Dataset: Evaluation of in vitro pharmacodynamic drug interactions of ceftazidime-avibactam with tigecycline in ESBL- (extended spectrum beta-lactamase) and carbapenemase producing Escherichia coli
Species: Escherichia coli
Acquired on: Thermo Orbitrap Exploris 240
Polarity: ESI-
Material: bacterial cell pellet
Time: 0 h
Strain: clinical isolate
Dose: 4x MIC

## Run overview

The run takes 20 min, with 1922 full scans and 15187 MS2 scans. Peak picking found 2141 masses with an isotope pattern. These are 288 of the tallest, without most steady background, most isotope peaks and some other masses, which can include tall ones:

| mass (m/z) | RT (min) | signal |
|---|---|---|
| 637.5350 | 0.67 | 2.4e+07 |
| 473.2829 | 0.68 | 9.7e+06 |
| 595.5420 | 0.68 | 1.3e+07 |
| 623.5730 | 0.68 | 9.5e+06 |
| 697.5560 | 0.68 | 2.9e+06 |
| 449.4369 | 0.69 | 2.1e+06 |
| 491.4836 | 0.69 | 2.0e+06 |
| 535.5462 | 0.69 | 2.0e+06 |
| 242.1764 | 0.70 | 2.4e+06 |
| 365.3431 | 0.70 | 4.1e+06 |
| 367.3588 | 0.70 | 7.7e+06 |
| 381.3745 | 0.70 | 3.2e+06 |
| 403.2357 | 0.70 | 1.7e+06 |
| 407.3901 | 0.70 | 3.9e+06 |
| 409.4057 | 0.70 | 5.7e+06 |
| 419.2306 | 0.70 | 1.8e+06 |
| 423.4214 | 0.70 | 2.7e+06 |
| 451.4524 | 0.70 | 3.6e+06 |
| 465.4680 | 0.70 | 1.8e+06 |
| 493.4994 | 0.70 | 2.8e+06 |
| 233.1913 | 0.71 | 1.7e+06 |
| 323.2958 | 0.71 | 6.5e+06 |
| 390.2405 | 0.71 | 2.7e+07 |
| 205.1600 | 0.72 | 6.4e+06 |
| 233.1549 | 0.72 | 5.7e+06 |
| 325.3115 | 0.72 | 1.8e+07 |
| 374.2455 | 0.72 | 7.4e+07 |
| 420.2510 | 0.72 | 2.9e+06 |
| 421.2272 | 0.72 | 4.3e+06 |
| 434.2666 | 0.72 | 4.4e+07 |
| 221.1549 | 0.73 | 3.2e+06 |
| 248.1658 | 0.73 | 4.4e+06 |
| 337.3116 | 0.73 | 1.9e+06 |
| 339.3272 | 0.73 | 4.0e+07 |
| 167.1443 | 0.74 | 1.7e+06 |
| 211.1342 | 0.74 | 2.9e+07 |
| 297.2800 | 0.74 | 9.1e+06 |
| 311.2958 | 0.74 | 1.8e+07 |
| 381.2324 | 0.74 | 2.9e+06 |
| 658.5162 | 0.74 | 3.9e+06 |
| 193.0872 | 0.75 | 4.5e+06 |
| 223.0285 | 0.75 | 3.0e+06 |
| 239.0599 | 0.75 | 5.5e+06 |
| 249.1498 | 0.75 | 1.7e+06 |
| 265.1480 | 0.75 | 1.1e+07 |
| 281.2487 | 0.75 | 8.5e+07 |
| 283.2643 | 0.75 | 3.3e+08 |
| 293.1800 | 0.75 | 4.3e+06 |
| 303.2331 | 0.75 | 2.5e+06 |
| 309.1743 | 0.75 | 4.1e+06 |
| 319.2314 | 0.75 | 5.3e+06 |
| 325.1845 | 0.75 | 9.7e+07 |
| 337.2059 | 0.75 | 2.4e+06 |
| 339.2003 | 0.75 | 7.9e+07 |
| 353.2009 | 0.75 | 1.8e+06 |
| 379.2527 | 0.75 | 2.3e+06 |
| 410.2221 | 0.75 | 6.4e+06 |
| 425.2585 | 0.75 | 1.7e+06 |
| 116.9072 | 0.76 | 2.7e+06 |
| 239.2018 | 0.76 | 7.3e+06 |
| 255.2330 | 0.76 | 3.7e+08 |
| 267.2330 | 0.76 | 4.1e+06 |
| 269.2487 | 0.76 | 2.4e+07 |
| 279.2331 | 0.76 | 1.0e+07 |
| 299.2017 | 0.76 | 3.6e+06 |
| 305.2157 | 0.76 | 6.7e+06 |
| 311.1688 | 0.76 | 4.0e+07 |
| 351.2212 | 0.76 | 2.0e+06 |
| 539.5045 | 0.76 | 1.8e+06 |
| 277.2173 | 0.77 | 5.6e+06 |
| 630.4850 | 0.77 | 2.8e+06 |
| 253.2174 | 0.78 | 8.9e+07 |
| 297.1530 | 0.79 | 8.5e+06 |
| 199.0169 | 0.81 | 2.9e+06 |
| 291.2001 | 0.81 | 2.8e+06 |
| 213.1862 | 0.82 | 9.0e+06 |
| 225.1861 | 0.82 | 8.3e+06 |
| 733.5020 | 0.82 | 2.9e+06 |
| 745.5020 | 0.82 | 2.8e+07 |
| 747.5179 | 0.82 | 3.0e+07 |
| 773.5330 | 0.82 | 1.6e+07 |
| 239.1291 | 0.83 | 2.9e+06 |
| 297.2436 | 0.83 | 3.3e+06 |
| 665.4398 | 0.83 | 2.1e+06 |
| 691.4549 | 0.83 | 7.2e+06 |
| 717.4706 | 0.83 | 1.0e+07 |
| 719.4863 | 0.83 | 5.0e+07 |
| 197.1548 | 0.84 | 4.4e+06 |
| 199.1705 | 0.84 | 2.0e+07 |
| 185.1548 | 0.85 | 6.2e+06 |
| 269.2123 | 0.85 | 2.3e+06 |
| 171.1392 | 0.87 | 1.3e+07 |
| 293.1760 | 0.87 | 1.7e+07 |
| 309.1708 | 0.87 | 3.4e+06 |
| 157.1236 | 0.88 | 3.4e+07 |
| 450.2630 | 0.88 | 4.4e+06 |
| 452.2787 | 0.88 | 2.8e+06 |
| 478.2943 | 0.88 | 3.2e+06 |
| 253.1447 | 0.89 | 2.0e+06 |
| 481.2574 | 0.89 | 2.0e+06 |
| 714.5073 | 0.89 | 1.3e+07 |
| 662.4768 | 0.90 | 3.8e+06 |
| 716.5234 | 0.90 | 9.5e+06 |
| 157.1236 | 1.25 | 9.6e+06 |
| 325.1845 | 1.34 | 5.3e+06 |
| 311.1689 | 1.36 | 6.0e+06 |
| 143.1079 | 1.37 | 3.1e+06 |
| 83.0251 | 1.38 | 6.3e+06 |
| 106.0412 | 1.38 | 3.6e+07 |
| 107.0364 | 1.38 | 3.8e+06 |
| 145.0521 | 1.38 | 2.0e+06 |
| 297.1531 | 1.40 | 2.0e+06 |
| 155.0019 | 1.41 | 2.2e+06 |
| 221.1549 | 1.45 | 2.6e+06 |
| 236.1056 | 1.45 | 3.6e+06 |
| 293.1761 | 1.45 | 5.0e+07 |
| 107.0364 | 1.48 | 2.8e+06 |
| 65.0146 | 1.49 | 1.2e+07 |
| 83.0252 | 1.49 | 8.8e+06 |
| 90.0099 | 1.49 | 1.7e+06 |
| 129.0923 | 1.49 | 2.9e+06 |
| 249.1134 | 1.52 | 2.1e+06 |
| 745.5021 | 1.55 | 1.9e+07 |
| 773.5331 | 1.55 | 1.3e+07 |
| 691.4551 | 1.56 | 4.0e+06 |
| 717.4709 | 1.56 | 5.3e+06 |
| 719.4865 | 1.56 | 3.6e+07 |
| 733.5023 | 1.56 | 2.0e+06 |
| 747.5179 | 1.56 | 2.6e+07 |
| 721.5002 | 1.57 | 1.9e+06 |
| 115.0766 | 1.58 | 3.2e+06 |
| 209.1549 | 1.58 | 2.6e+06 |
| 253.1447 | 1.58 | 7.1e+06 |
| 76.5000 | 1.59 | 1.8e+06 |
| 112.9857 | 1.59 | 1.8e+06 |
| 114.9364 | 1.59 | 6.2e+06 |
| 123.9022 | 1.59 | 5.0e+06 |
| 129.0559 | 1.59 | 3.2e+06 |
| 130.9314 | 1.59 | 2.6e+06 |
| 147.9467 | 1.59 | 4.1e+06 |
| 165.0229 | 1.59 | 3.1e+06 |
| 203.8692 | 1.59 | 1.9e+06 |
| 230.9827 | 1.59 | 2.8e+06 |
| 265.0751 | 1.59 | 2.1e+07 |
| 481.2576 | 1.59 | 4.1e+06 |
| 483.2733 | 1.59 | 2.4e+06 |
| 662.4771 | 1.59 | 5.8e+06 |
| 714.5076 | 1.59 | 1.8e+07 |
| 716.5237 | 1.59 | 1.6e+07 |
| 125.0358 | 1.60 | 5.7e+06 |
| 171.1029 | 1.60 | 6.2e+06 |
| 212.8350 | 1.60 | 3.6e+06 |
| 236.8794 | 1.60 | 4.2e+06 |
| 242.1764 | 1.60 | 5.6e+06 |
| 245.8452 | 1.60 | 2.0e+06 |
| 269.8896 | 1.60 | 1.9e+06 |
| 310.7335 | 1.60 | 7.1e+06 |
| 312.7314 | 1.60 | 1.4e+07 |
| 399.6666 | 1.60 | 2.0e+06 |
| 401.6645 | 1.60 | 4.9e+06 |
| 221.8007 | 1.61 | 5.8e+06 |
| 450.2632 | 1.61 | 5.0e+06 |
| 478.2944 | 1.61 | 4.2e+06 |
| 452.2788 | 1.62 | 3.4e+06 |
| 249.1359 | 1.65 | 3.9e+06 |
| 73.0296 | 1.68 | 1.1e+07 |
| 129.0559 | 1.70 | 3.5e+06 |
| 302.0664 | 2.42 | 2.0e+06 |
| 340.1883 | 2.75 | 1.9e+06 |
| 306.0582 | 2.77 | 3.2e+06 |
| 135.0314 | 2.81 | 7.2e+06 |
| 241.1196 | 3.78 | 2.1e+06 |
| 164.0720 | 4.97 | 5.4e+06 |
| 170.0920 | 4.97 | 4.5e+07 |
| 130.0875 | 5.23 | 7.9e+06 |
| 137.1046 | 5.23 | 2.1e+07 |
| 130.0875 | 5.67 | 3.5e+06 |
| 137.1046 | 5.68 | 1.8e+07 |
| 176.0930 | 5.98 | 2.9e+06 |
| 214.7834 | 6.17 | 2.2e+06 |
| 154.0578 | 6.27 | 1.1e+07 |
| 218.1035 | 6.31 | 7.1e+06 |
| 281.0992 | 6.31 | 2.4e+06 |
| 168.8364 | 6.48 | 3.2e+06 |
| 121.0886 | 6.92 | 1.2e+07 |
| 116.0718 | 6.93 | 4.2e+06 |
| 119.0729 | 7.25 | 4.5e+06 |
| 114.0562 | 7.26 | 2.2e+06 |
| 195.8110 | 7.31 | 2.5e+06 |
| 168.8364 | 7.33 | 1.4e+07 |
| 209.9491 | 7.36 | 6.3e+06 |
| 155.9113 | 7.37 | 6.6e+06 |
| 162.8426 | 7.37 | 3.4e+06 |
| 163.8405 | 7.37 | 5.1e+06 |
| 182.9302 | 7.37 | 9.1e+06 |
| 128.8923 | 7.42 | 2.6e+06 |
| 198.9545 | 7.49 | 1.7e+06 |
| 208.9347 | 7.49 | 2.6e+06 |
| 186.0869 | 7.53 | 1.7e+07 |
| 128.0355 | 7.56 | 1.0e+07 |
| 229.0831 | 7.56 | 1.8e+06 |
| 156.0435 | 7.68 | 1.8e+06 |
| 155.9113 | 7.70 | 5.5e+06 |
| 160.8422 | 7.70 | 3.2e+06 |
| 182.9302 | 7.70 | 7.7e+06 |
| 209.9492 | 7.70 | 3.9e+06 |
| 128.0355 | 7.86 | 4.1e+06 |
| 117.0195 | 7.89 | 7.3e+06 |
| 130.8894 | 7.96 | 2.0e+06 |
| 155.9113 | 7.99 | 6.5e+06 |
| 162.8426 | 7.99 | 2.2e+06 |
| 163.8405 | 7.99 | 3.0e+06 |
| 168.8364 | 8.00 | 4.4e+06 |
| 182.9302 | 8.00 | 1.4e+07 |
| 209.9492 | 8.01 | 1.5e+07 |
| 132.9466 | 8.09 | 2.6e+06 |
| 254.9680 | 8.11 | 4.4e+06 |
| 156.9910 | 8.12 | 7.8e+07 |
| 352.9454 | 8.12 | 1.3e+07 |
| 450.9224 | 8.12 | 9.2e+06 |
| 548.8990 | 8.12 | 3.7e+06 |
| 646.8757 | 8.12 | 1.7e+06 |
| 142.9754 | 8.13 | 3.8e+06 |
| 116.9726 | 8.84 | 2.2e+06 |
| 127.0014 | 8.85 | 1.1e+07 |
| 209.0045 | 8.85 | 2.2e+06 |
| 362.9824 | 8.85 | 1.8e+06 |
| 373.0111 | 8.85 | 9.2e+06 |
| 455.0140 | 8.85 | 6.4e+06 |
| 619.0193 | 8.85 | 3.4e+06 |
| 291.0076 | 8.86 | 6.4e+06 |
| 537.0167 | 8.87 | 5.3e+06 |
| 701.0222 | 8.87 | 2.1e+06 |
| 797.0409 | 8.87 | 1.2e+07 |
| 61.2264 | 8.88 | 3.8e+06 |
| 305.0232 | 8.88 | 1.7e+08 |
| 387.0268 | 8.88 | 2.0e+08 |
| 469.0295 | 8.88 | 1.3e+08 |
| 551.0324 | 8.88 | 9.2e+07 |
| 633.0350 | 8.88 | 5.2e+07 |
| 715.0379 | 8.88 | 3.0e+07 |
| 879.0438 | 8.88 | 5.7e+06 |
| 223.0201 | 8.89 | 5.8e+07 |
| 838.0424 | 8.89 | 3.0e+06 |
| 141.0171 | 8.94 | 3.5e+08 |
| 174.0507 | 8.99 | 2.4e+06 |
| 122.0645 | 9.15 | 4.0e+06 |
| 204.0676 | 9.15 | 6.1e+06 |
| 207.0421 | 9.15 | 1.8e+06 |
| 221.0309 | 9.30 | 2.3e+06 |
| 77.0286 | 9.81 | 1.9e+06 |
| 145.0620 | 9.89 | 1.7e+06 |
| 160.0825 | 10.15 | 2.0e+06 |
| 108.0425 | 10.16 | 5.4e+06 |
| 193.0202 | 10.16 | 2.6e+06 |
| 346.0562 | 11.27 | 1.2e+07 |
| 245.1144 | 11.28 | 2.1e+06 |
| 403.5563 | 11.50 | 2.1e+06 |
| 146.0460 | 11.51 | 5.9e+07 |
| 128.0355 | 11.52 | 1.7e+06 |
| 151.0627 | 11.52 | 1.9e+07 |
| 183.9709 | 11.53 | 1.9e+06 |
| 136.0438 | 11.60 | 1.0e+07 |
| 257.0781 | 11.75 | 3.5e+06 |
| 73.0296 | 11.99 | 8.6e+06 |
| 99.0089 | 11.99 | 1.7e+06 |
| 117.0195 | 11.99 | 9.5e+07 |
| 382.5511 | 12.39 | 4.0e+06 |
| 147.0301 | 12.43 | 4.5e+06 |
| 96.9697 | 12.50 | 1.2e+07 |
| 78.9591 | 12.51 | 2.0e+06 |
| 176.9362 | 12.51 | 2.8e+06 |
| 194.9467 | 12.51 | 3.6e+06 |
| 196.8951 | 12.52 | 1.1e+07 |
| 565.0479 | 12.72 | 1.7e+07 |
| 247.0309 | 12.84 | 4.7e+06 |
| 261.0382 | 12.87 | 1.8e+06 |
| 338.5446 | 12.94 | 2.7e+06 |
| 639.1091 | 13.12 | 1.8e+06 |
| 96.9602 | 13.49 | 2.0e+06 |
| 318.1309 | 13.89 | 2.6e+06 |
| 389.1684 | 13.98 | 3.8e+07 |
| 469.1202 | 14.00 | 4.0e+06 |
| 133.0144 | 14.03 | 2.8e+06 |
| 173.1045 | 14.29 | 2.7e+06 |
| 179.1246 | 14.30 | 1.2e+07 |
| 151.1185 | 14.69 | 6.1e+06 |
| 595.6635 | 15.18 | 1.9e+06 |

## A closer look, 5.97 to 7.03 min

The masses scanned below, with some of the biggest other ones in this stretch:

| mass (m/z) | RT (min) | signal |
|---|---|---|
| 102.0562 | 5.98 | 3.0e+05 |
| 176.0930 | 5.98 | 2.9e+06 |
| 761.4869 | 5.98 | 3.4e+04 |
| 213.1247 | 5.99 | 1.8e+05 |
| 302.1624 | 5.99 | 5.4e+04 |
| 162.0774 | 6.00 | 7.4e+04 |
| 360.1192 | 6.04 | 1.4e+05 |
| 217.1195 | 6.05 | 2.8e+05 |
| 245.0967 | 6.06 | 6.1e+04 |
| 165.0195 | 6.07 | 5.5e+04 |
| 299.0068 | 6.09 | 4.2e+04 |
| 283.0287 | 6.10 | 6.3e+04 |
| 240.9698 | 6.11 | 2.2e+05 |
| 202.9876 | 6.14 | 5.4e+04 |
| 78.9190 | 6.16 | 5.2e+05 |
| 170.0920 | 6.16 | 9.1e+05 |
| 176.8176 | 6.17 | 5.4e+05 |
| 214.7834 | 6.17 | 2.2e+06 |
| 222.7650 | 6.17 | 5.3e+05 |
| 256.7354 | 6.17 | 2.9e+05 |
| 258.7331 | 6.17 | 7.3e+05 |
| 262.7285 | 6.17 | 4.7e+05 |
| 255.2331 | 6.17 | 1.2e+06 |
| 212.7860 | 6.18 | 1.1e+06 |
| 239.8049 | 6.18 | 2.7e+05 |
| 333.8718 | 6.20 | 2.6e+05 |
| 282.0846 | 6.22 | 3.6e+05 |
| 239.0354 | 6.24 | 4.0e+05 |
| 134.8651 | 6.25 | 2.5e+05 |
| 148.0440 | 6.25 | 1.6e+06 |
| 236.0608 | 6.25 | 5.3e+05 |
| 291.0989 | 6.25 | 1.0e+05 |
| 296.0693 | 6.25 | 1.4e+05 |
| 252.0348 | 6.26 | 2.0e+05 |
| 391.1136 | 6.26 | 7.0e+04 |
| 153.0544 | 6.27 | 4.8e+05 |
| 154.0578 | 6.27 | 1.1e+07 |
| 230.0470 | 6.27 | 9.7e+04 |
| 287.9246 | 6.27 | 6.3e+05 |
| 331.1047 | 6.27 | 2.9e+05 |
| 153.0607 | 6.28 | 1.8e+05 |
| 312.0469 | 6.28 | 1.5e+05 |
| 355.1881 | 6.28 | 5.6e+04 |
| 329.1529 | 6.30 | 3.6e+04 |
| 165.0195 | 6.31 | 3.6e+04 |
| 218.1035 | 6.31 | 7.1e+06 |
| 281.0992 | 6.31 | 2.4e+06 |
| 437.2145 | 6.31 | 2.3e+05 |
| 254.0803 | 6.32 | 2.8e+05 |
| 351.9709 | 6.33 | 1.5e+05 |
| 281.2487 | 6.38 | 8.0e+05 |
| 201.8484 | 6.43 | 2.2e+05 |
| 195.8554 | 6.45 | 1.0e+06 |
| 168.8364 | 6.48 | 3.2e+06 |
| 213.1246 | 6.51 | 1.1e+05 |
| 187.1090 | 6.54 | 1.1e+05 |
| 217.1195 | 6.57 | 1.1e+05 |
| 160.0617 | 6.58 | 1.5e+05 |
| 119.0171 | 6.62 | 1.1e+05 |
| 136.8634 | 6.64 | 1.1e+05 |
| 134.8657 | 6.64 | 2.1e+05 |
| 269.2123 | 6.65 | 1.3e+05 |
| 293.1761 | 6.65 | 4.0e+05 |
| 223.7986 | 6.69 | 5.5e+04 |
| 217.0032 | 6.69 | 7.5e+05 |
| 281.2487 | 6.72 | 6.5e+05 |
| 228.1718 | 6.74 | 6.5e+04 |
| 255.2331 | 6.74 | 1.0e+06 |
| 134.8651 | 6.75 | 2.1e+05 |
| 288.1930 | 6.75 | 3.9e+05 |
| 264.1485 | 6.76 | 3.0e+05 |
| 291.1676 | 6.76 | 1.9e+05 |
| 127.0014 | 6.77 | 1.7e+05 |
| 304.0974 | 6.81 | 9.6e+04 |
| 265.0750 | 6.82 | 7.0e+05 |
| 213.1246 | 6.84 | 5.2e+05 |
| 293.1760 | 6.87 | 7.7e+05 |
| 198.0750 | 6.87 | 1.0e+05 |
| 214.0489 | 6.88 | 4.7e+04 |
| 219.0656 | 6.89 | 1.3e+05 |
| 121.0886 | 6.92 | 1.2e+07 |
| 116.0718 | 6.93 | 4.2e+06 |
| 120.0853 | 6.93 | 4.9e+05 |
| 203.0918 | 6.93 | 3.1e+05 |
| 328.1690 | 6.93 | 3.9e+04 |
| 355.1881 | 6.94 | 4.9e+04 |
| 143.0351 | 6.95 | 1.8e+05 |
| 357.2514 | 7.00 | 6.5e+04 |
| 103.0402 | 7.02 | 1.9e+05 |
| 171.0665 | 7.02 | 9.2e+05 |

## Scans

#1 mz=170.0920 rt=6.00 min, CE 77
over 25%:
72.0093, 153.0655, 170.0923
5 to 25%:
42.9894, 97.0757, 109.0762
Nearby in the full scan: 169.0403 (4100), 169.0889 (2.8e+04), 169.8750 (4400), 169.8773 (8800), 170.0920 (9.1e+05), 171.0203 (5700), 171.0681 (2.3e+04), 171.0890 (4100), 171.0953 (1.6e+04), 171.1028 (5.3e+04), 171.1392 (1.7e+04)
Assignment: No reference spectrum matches. Formula: undetermined. Neutral losses: NH3 to 153.0655.

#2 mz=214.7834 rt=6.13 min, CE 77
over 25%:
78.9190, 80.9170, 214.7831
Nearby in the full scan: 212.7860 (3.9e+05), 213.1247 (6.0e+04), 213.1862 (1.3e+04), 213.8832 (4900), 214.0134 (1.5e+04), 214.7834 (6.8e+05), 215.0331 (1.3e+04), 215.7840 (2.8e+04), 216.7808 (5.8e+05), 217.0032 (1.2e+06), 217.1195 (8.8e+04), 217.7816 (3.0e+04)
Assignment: Reads as inorganic or metal-containing ion. A better scan would help confirm this. (p = 0.78)

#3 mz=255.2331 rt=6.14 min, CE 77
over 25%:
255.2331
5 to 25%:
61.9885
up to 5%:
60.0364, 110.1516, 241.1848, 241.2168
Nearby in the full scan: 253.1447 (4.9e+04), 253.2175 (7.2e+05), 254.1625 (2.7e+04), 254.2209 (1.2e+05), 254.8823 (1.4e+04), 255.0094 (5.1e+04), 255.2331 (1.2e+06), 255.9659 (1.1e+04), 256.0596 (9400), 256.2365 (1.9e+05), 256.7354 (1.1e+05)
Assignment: Tentative composition C16H31O2-.

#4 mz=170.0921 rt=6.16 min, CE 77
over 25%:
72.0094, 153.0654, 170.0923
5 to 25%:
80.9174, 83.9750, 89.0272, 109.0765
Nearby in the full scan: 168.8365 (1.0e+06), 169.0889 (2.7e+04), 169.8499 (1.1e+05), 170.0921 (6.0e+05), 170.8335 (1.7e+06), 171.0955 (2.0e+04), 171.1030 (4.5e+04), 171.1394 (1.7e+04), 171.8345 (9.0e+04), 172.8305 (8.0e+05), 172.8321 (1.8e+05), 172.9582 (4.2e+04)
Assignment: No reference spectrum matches. Formula: undetermined. Neutral losses: NH3 to 153.0654.

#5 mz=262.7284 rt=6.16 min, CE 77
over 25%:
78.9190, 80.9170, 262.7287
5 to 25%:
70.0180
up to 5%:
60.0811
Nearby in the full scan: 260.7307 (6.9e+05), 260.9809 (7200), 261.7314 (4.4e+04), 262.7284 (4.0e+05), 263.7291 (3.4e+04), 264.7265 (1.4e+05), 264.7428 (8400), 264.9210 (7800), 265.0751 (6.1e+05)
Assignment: Reads as inorganic or metal-containing ion. (p = 0.65)

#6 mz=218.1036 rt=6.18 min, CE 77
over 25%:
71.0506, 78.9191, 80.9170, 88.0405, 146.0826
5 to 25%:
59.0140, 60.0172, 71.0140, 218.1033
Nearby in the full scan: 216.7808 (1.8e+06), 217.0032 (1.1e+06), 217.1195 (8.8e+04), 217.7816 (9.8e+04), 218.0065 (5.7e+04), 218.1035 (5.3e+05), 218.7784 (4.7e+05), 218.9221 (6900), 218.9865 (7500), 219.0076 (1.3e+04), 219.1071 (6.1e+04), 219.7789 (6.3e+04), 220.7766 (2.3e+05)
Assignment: Likely pantothenic acid, CC(C)(CO)C(O)C(=O)NCCC(=O)O (C9H17NO5, [M-H]-). (p = 0.75). Class: Organooxygen compounds.
Possible structures for C9H17NO5 [M-H]- (probability): 0.75 pantothenic acid, CC(C)(CO)C(O)C(=O)NCCC(=O)O; 0.06 CC(C)(CO)C(O)C(=O)OCCC(N)=O; 0.19 something else

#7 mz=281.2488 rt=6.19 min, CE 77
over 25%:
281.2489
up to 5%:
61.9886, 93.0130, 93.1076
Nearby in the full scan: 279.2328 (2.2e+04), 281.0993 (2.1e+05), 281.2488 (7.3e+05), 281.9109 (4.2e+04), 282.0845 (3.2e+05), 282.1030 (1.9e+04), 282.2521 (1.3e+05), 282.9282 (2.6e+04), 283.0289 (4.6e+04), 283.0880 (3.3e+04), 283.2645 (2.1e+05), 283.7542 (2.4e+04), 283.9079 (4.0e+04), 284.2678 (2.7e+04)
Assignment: The ion is C18H33O2-.

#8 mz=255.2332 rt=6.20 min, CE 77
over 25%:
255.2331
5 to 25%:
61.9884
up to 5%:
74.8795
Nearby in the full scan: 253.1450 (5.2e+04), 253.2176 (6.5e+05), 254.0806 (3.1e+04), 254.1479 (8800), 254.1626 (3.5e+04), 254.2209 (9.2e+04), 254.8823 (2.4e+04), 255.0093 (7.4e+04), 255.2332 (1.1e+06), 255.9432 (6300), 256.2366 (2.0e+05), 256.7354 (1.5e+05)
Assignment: The ion is C16H31O2-. A better scan would help confirm this.

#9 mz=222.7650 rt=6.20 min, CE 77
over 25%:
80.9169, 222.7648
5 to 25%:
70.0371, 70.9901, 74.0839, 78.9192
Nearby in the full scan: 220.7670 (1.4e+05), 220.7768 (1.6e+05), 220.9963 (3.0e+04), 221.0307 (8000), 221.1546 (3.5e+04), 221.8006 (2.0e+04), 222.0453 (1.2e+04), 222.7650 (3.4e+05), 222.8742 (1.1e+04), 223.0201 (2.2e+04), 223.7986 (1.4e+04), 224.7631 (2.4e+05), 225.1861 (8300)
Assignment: Reads as inorganic or metal-containing ion. A better scan would help confirm this. (p = 0.78)

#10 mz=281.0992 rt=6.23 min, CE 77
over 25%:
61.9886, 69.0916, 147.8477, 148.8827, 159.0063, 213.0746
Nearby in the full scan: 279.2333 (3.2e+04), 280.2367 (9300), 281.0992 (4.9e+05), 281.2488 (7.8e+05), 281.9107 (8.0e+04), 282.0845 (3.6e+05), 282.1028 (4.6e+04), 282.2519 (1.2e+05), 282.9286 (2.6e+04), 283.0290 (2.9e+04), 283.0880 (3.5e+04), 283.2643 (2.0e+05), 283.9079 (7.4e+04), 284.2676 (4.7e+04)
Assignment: Appears at about the same time as scan 6, and the two masses fit one molecule, C9H17NO5, as [M-H]- there and [M+NO3]- here. So this ion is probably C9H17N2O8-.

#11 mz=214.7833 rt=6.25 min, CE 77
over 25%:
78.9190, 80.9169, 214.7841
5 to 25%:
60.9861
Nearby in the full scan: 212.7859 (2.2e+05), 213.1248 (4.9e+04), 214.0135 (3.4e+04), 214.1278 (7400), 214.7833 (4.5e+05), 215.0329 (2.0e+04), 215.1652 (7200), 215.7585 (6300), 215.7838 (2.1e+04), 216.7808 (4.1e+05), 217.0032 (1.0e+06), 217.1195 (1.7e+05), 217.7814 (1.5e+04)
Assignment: Reads as inorganic or metal-containing ion. A better scan would help confirm this. (p = 0.78)

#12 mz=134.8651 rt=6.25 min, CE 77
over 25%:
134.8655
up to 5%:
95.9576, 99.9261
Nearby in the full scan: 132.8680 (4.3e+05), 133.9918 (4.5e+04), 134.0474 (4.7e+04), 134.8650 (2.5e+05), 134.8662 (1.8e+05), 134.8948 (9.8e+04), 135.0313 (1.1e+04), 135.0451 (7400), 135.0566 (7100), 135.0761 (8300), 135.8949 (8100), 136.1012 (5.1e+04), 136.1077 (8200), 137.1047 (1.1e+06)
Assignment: Reads as inorganic or metal-containing ion. A better scan would help confirm this. (p = 0.78) The spectrum may be mixed.

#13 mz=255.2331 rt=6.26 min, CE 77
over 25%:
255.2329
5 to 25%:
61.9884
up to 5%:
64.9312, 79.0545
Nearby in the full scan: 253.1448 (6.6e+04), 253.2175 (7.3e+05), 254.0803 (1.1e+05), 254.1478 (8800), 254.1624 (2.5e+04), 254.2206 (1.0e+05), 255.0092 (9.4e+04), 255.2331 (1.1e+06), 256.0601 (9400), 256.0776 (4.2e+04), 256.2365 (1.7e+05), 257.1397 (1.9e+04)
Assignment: Tentative composition C16H31O2-.

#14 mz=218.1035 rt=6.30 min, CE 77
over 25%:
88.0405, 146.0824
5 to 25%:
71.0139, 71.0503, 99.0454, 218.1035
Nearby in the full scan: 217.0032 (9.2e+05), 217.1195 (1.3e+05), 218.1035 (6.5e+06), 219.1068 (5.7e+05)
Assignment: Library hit: pantothenic acid; C9H17NO5; [M-H]-; C(O)C(C)(C)C(O)C(=O)NCCC(=O)O. Stereochemistry is not determined.

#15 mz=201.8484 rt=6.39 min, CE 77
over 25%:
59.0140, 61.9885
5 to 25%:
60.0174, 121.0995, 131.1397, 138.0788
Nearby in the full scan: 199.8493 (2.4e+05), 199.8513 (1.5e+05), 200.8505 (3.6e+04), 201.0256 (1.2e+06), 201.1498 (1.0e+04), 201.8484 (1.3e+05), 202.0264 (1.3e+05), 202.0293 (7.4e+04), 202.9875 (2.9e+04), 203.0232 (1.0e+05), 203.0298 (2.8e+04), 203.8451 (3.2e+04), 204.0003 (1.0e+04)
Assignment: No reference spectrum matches. Formula: undetermined. The spectrum may be mixed.

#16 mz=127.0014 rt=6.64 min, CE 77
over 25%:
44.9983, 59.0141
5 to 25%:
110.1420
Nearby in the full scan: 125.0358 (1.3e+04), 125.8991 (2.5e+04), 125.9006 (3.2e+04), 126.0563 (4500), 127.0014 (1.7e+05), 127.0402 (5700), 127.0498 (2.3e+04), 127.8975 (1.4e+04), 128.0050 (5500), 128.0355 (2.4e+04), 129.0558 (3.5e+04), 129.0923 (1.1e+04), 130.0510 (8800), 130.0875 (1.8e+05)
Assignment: Probably not a sample metabolite as such: salt cluster ion, C3H4O4Na-. A better scan would help confirm this. (p = 0.95)

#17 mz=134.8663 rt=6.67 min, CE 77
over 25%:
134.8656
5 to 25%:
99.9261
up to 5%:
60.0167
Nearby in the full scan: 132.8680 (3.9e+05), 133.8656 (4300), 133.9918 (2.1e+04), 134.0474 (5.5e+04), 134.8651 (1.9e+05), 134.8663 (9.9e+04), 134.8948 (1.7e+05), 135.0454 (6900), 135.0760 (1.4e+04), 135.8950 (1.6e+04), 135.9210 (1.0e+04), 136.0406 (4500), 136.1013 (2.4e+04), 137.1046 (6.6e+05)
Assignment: Reads as inorganic or metal-containing ion. A better scan would help confirm this. (p = 0.76) The spectrum may be mixed.

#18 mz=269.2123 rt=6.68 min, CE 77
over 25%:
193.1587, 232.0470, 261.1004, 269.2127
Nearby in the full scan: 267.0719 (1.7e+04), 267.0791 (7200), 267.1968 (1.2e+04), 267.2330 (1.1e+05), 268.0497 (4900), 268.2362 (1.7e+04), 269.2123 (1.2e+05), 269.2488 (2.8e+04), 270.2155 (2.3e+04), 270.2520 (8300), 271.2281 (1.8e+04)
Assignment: Tentative composition C16H29O3-. A better scan would help confirm this.

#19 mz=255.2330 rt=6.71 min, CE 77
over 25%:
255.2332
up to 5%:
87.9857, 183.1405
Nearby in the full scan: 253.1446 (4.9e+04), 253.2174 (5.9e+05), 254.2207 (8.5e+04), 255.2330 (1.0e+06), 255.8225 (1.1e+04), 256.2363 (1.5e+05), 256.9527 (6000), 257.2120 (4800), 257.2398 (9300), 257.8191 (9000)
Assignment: Tentative composition C16H31O2-. A better scan would help confirm this.

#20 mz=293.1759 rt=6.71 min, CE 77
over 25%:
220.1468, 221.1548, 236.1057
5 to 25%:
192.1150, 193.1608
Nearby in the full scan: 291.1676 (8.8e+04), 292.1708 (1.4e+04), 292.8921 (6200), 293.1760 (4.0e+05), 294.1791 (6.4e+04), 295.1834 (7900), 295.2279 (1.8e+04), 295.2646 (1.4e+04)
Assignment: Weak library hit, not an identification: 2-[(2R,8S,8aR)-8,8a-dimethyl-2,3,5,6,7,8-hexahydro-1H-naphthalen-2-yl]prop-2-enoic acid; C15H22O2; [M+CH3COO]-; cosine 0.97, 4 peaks. Formula candidates: C17H25O4-, score 0.89.

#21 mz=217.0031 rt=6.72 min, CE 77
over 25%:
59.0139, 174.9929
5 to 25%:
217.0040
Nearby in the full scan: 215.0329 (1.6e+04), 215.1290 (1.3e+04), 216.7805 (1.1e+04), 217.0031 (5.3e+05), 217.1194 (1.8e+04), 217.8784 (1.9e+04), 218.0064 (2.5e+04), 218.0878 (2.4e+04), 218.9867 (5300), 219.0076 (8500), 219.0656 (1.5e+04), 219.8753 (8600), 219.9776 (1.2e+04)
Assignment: Tentative composition C4H9O8S-. Another ion of the same compound would help confirm this. (p = 0.58)

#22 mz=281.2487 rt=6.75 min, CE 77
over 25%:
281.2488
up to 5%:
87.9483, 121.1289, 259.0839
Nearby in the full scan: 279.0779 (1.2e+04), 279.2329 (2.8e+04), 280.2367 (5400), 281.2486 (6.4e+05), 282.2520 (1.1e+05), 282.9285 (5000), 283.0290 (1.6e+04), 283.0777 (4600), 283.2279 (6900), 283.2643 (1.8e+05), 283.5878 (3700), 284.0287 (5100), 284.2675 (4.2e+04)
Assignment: The ion is C18H33O2-.

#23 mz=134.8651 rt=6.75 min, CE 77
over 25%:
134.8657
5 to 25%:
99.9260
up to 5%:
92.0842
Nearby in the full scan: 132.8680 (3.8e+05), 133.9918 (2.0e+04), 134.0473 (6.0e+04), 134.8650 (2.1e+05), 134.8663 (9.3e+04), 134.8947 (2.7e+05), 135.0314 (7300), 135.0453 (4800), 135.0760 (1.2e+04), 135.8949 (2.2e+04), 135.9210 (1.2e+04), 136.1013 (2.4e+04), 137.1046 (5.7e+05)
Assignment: Reads as inorganic or metal-containing ion. A better scan would help confirm this. (p = 0.78) The spectrum may be mixed.

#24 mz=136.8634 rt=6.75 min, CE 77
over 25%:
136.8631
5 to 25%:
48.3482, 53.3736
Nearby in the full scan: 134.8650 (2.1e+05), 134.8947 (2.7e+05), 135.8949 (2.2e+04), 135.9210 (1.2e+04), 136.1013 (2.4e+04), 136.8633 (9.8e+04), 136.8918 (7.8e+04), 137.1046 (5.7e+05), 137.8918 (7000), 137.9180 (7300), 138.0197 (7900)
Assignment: Reads as inorganic or metal-containing ion. A better scan would help confirm this. (p = 0.71) The spectrum may be mixed.

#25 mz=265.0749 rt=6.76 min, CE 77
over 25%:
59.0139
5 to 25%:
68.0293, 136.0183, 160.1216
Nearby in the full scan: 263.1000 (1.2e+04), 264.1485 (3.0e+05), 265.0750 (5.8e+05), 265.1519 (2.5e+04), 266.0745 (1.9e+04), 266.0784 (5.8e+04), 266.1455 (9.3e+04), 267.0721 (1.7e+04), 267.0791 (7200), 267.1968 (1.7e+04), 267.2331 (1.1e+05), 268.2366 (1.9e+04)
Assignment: Tentative composition C10H17O6S-. A better scan would help confirm this. (p = 0.86)

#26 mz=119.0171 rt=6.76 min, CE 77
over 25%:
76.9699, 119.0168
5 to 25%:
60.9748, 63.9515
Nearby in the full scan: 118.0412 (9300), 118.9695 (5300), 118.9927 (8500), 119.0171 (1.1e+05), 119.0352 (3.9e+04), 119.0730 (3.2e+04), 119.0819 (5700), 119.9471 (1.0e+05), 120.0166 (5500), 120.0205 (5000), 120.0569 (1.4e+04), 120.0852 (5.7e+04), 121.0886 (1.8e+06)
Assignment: Tentative composition C4H7O2S-. A better scan would help confirm this. (p = 0.86)

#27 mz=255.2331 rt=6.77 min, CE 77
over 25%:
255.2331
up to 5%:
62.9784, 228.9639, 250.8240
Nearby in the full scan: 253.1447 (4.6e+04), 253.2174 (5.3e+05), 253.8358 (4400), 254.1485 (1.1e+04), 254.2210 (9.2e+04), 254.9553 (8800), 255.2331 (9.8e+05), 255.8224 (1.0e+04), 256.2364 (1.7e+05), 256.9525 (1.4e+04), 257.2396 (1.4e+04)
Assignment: Tentative composition C16H31O2-.

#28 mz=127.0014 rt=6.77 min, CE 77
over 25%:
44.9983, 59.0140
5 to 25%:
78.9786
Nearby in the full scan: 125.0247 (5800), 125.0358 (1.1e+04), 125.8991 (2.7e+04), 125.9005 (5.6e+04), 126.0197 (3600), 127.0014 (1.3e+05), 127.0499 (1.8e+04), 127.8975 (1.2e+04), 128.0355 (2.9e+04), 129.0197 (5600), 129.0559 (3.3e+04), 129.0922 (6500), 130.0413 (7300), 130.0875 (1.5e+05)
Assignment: Probably not a sample metabolite as such: salt cluster ion, C3H4O4Na-. A better scan would help confirm this. (p = 0.95)

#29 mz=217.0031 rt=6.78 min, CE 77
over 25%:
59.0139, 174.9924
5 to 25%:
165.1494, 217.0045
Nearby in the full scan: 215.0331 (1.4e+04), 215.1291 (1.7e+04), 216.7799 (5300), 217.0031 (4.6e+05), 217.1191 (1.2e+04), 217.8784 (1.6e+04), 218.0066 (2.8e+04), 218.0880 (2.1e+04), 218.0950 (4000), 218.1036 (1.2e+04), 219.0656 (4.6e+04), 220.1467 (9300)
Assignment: Tentative composition C4H9O8S-. Another ion of the same compound would help confirm this. (p = 0.69)

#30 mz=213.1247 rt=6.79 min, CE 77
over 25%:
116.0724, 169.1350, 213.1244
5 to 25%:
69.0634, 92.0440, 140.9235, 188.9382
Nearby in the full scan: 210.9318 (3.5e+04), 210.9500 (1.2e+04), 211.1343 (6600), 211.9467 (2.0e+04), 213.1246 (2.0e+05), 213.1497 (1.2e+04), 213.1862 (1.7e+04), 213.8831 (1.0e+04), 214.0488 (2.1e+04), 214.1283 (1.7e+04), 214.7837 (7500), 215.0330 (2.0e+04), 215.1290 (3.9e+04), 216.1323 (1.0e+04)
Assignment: Tentative composition C10H17N2O3-.

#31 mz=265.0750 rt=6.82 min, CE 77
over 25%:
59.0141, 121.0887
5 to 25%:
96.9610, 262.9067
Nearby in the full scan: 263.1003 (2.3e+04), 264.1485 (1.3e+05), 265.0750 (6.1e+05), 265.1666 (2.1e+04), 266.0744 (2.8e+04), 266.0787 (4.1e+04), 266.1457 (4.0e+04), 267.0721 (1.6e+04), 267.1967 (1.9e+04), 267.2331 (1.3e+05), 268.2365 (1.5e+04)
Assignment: Likely formula C10H18O6S ([M-H]-, ion C10H17O6S-). A better scan would help confirm this. (p = 0.73)

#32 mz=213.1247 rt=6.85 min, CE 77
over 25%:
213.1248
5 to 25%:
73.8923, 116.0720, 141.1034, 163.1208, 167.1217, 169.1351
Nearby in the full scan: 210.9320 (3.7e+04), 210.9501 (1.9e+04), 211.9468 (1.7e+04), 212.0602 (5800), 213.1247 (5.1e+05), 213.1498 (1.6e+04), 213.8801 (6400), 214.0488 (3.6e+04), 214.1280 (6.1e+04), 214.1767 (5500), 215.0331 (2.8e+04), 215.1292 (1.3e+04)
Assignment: The ion is C10H17N2O3-. (p = 1.00) Class: Carboxylic acids and derivatives.

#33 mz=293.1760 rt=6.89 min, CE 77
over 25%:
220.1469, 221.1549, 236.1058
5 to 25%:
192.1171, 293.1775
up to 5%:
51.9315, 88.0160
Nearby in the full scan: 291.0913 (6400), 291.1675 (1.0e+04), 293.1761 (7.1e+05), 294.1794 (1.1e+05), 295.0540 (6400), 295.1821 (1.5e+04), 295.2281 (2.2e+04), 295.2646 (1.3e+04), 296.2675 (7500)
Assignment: The ion is best explained as C17H25O4-.

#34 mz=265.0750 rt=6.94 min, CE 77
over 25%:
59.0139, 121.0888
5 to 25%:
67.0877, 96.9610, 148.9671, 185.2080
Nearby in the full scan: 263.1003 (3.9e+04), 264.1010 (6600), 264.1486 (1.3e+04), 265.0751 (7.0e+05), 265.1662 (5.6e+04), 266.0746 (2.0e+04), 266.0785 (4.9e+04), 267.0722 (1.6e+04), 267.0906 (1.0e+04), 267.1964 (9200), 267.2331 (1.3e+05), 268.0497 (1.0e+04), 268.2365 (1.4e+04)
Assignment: Tentative composition C10H17O6S-. A better scan would help confirm this. Much of the strong signal is not assigned to this ion.

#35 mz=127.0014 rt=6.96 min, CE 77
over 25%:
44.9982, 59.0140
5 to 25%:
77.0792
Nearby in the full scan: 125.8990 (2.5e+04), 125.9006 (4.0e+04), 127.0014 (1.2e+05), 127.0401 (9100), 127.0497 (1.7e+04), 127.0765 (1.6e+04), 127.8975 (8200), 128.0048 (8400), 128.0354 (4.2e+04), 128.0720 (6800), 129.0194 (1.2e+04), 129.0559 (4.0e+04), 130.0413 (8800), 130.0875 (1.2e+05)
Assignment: Probably not a sample metabolite as such: salt cluster ion, C3H4O4Na-. A better scan would help confirm this. (p = 0.95)

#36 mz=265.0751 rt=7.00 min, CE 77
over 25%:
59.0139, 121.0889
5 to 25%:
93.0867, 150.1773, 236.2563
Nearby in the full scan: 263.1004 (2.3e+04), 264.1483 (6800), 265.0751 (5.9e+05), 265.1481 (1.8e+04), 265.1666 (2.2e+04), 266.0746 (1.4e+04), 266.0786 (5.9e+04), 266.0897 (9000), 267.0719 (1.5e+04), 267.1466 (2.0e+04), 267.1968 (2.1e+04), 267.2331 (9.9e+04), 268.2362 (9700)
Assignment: The ion is C10H17O6S-. A better scan would help confirm this.

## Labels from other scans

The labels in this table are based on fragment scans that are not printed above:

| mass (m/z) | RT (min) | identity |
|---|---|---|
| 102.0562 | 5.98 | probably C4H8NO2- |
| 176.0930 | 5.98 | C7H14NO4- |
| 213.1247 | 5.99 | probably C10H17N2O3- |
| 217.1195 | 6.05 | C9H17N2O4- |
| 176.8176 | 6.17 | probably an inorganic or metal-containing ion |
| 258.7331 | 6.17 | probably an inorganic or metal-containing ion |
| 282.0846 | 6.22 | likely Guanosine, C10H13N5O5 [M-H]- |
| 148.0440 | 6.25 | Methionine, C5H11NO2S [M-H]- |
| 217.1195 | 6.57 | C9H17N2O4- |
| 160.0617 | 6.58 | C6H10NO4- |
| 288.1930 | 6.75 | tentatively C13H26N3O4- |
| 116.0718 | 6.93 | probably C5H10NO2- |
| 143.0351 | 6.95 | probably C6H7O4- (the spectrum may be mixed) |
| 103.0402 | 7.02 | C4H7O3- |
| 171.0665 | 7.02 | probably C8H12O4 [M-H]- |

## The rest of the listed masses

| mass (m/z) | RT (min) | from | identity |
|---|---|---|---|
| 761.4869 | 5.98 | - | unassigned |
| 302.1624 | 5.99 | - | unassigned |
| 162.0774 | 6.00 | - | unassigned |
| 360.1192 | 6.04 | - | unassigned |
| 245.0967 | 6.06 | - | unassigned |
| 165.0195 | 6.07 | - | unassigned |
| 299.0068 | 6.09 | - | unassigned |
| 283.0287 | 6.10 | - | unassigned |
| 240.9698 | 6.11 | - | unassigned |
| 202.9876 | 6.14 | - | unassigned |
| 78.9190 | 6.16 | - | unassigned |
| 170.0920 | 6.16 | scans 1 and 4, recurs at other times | unassigned (perhaps background, or a peak's tail) |
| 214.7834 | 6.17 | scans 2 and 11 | probably an inorganic or metal-containing ion |
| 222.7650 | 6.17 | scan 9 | probably an inorganic or metal-containing ion |
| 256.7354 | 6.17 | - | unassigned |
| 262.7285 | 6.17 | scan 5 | probably an inorganic or metal-containing ion |
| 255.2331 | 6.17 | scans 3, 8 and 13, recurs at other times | tentatively C16H31O2- (perhaps background, or a peak's tail) |
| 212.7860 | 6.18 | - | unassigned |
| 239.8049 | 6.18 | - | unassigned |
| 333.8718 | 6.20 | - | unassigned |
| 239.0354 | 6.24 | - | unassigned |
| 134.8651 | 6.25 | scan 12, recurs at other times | probably an inorganic or metal-containing ion (perhaps background, or a peak's tail) |
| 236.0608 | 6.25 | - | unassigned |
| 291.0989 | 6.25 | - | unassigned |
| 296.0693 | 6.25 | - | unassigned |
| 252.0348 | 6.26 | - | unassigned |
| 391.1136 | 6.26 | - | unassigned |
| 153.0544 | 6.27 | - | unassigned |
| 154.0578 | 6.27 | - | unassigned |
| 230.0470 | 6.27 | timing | probably [M-H+CH3COONa]- of the molecule that gives 148.0440 (Methionine) |
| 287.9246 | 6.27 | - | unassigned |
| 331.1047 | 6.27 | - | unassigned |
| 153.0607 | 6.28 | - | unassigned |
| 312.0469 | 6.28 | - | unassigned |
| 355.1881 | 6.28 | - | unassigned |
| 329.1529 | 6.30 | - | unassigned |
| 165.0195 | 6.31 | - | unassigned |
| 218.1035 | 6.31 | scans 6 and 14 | likely pantothenic acid, C9H17NO5 [M-H]- |
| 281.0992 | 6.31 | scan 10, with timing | probably [M+NO3]- of the molecule that gives 218.1035 (likely pantothenic acid) |
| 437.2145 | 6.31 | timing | probably [2M-H]- of the molecule that gives 218.1035 (likely pantothenic acid) |
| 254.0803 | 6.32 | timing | probably [M+Cl]- of the molecule that gives 218.1035 (likely pantothenic acid) |
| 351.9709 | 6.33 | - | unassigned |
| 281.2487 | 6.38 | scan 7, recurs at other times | probably C18H33O2- (perhaps background, or a peak's tail) |
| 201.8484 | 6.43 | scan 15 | unassigned |
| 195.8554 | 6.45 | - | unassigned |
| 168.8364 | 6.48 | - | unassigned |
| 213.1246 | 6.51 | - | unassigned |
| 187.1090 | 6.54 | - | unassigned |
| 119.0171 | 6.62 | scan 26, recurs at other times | tentatively C4H7O2S- (perhaps background, or a peak's tail) |
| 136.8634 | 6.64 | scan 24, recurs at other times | probably an inorganic or metal-containing ion (perhaps background, or a peak's tail) |
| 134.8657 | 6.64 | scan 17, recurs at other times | probably an inorganic or metal-containing ion (perhaps background, or a peak's tail) |
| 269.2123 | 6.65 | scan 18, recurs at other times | tentatively C16H29O3- (perhaps background, or a peak's tail) |
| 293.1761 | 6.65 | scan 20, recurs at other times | unassigned (perhaps background, or a peak's tail) |
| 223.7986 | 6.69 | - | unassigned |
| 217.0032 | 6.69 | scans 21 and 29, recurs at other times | tentatively C4H9O8S- (perhaps background, or a peak's tail) |
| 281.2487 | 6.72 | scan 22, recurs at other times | probably C18H33O2- (perhaps background, or a peak's tail) |
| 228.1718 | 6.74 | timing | probably [M-H]- of the molecule that gives 288.1930 (tentatively C11H23N3O2) |
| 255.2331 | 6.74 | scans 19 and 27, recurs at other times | tentatively C16H31O2- (perhaps background, or a peak's tail) |
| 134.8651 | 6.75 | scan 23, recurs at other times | probably an inorganic or metal-containing ion (perhaps background, or a peak's tail) |
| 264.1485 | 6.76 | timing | probably [M+Cl]- of the molecule that gives 288.1930 (tentatively C11H23N3O2) |
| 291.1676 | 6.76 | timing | probably [M+NO3]- of the molecule that gives 288.1930 (tentatively C11H23N3O2) |
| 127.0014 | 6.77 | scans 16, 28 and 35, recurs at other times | probably a salt cluster ion (perhaps background, or a peak's tail) |
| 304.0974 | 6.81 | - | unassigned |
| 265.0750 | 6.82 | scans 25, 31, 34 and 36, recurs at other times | probably C10H18O6S [M-H]- (perhaps background, or a peak's tail) |
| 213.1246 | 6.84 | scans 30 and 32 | tentatively C10H17N2O3- |
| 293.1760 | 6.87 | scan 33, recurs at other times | C17H25O4- (perhaps background, or a peak's tail) |
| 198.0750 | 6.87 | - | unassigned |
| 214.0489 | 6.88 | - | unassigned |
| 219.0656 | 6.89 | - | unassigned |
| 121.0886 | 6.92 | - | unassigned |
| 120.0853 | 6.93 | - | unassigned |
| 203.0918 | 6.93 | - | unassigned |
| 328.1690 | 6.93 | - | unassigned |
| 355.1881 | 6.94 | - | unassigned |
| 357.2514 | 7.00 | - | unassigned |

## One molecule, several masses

- At 6.25 min, 2 masses probably come from one molecule, Methionine (C5H11NO2S): 148.0440 [M-H]- and 230.0470 [M-H+CH3COONa]-.
- At 6.31 min, 4 masses probably come from one molecule, likely pantothenic acid (C9H17NO5): 218.1035 [M-H]-, 254.0803 [M+Cl]-, 281.0992 [M+NO3]- and 437.2145 [2M-H]-.
- At 6.75 min, 4 masses probably come from one molecule, C11H23N3O2: 288.1930 [M+CH3COO]-, 228.1718 [M-H]-, 264.1485 [M+Cl]- and 291.1676 [M+NO3]-.